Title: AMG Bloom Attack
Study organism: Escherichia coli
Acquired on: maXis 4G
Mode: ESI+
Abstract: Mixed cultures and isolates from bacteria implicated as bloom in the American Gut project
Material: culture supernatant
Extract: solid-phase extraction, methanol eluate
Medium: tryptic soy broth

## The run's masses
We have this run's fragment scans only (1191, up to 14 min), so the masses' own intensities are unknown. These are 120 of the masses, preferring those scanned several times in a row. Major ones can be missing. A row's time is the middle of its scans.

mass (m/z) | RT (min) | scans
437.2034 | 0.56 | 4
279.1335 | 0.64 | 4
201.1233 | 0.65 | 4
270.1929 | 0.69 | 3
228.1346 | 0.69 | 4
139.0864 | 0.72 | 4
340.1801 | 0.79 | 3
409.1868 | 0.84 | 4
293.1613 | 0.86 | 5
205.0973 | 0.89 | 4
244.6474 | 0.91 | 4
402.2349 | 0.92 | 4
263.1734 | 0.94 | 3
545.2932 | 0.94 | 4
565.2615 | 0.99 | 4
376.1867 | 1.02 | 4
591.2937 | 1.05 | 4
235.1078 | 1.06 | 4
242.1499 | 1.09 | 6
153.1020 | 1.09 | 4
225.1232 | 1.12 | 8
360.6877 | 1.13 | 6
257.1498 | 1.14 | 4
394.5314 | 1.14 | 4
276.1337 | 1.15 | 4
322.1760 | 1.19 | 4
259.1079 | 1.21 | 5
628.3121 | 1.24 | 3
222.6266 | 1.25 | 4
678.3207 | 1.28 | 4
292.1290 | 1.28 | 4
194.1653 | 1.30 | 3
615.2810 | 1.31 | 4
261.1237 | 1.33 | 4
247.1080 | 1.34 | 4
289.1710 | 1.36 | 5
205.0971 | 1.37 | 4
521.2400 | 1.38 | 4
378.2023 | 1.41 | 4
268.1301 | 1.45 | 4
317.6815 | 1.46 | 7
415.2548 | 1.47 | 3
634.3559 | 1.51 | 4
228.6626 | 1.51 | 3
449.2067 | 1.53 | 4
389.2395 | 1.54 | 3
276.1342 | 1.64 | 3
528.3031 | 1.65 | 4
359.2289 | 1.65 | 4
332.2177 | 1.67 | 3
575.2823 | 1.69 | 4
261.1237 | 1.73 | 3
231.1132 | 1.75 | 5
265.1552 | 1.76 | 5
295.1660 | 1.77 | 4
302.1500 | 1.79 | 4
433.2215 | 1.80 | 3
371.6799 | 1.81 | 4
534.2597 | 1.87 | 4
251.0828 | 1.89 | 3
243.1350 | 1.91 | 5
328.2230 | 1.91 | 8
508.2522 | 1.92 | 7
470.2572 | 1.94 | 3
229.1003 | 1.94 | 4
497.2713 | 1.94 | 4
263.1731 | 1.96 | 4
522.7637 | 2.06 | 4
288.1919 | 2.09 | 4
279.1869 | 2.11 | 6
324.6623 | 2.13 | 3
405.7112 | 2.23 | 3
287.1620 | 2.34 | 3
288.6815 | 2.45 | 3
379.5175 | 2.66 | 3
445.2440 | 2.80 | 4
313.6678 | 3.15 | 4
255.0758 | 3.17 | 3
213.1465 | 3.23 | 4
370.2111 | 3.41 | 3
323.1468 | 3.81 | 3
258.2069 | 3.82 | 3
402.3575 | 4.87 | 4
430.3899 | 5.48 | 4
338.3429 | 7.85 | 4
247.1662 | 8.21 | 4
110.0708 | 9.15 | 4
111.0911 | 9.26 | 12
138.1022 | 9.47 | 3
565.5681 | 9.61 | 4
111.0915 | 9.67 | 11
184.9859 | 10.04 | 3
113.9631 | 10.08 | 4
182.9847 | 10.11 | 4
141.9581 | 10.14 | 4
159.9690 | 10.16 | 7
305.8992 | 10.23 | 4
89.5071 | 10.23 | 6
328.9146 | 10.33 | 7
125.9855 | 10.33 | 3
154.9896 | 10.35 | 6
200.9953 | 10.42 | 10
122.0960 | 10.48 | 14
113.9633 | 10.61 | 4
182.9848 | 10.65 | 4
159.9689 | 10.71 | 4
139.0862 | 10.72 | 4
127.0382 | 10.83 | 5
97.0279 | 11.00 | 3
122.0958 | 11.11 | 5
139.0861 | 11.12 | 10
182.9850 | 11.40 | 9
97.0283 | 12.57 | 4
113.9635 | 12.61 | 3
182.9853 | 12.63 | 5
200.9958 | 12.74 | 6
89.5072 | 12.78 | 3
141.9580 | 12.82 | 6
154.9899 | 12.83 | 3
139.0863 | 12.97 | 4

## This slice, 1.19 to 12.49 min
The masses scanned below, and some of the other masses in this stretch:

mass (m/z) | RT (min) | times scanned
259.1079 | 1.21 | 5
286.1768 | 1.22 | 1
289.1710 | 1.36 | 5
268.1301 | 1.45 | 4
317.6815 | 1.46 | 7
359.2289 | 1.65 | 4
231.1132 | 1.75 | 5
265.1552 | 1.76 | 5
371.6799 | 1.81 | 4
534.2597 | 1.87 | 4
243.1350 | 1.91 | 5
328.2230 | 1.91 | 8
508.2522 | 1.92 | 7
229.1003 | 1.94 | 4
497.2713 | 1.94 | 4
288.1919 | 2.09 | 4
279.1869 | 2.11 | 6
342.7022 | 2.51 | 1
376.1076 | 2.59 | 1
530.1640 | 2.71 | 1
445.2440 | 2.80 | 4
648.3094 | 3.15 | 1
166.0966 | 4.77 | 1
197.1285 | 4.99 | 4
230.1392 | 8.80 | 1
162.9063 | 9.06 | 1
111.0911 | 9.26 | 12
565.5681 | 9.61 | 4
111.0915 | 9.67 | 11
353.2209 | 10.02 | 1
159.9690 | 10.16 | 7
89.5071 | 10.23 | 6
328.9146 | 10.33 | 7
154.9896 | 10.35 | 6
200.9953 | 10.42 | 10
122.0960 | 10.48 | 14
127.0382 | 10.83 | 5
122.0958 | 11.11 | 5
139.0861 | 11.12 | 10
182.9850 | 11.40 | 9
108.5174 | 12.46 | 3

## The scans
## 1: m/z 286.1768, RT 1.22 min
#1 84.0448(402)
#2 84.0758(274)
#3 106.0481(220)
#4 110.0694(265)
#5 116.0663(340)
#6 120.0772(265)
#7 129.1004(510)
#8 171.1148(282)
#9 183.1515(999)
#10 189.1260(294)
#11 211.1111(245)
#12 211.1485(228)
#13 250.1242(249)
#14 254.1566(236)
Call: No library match. No confident formula. By mass alone: 106.0481 C3H8NO3+, 84.0448 C4H6NO+. Often a marker: 84.0448 (glutamate or glutamine fragment); isomers are possible.

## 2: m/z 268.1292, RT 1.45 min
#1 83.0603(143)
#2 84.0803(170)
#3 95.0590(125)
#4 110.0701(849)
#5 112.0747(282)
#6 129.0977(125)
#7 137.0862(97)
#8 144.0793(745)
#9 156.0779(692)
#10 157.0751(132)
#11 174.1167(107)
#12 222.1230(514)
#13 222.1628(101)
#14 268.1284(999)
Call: C12H18N3O4+; most likely C12H17N3O4 as [M+H]+. No structure assigned. Class: Carboxylic acids and derivatives.
Fragment ions: 83.0603 C4H7N2+; 84.0803 C5H10N+; 95.0590 C5H7N2+; 110.0701 C5H8N3+; 144.0793 C10H10N+; 157.0751 C10H9N2+; 222.1230 C11H16N3O2+ (loss of CH2O2); 268.1284 C12H18N3O4+ precursor

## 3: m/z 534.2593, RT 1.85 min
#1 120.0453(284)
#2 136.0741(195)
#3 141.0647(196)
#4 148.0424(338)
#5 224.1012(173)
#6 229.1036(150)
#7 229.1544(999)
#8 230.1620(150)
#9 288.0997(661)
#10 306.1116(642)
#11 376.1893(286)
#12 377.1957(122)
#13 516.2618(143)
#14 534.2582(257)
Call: Ion formula probably C22H40N5O8S+.
Ranked candidates for C22H39N5O8S [M+H]+: CC(C)CC(NC(=O)C1CCCN1C(=O)C(NC(=O)CNC(=O)C(N)CCS(C)=O)C(C)O)C(=O)O (in silico): 11%; none of these: 89%
Fragment ions: 120.0453 C7H6NO+; 141.0647 C6H9N2O2+; 148.0424 C5H10NO2S+; 224.1012 C10H14N3O3+; 229.1544 C11H21N2O3+; 306.1116 C11H20N3O5S+; 534.2582 C22H40N5O8S+ precursor

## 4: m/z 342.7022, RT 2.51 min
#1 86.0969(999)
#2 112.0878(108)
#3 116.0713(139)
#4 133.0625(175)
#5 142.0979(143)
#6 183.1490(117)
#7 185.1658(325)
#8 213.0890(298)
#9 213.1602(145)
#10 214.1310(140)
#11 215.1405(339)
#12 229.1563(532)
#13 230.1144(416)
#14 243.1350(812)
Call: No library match. No confident formula. By mass alone: 116.0713 C5H10NO2+, 86.0969 C5H12N+. Often a marker: 86.0969 (leucine or isoleucine immonium); isomers are possible.

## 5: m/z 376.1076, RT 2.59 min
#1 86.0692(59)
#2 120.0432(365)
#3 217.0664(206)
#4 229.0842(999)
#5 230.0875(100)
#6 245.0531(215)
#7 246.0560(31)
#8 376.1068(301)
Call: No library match. No confident formula.

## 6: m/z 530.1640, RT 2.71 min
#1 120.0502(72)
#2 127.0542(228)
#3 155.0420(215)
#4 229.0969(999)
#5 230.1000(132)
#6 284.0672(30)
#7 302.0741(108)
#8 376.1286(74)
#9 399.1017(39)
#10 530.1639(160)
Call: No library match. No confident formula. By mass alone: 127.0542 C10H7+.

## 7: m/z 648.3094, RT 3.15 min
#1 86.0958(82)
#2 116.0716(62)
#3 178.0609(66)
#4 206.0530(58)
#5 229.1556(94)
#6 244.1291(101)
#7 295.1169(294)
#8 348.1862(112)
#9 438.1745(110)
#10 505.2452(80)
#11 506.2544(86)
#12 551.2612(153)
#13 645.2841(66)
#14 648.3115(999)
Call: C31H43N7NaO7+; most likely C31H43N7O7 as [M+Na]+. No structure assigned. Class: Carboxylic acids and derivatives. This ion alone may not settle the call.
Fragment ions: 86.0958 C5H12N+; 116.0716 C5H10NO2+; 648.3115 C31H43N7NaO7+ precursor

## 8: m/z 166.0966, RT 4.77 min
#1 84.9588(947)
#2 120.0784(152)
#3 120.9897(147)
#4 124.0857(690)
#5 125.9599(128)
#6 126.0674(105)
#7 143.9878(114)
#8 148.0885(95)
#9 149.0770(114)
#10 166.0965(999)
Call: C8H12N3O+; most likely C8H11N3O as [M+H]+. No structure assigned.

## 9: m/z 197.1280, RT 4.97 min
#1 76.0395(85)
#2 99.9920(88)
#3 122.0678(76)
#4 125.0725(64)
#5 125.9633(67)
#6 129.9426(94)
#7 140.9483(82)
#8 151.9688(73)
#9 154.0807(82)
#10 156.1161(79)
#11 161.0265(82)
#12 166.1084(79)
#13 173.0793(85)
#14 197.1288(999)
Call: Ion formula probably C10H17N2O2+. A better scan would help confirm this.

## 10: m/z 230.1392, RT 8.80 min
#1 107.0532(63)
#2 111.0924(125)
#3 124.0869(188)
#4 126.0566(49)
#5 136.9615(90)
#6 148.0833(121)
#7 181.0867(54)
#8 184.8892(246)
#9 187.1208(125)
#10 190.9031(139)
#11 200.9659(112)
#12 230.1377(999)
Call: Ion formula probably C12H16N5+. This ion alone may not settle the call.

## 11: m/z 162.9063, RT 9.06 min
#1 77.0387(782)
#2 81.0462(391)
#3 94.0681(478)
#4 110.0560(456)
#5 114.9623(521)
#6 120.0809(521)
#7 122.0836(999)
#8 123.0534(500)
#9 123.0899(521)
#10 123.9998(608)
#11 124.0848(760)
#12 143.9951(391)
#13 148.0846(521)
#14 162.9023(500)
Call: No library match. No confident formula.

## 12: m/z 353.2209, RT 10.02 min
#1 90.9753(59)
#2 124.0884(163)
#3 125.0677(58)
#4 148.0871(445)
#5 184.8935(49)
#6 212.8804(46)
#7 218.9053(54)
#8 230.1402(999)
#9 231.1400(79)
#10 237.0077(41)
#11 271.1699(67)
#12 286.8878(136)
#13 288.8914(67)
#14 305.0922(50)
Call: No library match. Formula candidates: C22H29N2O2+ 0.21.

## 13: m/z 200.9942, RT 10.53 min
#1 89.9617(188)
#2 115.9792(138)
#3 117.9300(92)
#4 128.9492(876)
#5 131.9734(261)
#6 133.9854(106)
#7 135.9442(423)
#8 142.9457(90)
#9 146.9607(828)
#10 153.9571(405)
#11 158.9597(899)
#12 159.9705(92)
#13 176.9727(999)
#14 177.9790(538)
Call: Likely inorganic or metal-containing ion.

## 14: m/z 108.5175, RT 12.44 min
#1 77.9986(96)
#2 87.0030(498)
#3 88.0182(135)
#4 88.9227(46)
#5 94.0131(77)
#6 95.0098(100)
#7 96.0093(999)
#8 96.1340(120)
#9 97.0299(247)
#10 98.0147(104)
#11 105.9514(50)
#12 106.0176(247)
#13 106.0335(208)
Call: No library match. No confident formula.

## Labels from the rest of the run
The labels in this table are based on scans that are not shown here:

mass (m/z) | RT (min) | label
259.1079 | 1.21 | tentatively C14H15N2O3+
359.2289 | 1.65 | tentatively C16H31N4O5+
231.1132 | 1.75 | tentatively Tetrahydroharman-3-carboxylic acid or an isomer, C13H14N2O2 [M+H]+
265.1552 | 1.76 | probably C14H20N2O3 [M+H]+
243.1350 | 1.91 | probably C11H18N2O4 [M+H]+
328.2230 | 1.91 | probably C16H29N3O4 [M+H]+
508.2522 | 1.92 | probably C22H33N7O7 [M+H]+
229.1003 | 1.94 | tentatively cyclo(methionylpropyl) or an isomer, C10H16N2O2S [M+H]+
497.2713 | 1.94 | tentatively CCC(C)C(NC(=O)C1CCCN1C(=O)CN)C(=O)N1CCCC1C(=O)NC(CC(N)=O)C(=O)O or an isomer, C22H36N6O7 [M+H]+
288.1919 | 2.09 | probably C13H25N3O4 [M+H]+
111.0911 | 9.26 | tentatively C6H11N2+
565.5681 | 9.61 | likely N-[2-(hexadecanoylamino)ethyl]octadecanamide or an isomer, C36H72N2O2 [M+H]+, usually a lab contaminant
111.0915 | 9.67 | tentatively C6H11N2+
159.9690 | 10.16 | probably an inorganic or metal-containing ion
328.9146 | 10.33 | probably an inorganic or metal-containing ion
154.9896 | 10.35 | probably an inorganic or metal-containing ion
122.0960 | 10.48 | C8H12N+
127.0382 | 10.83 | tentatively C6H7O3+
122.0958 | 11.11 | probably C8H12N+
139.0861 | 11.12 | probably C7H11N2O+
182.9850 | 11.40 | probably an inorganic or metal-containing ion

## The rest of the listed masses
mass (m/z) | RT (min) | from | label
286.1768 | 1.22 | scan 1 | unknown
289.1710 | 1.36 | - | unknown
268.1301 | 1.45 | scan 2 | probably C12H17N3O4 [M+H]+
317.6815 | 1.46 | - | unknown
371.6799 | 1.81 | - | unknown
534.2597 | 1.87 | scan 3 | tentatively C22H40N5O8S+
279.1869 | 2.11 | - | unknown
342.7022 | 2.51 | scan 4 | unknown
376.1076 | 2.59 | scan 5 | unknown
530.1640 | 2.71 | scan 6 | unknown
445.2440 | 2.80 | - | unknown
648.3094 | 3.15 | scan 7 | probably C31H43N7O7 [M+Na]+
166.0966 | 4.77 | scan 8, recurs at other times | probably C8H11N3O [M+H]+ (perhaps background, or a peak's tail)
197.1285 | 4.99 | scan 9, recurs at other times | tentatively C10H17N2O2+ (perhaps background, or a peak's tail)
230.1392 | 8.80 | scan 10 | tentatively C12H16N5+
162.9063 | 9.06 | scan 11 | unknown
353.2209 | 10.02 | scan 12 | unknown
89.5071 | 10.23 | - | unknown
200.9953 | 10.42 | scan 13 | probably an inorganic or metal-containing ion
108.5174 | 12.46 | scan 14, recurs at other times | unknown (perhaps background, or a peak's tail)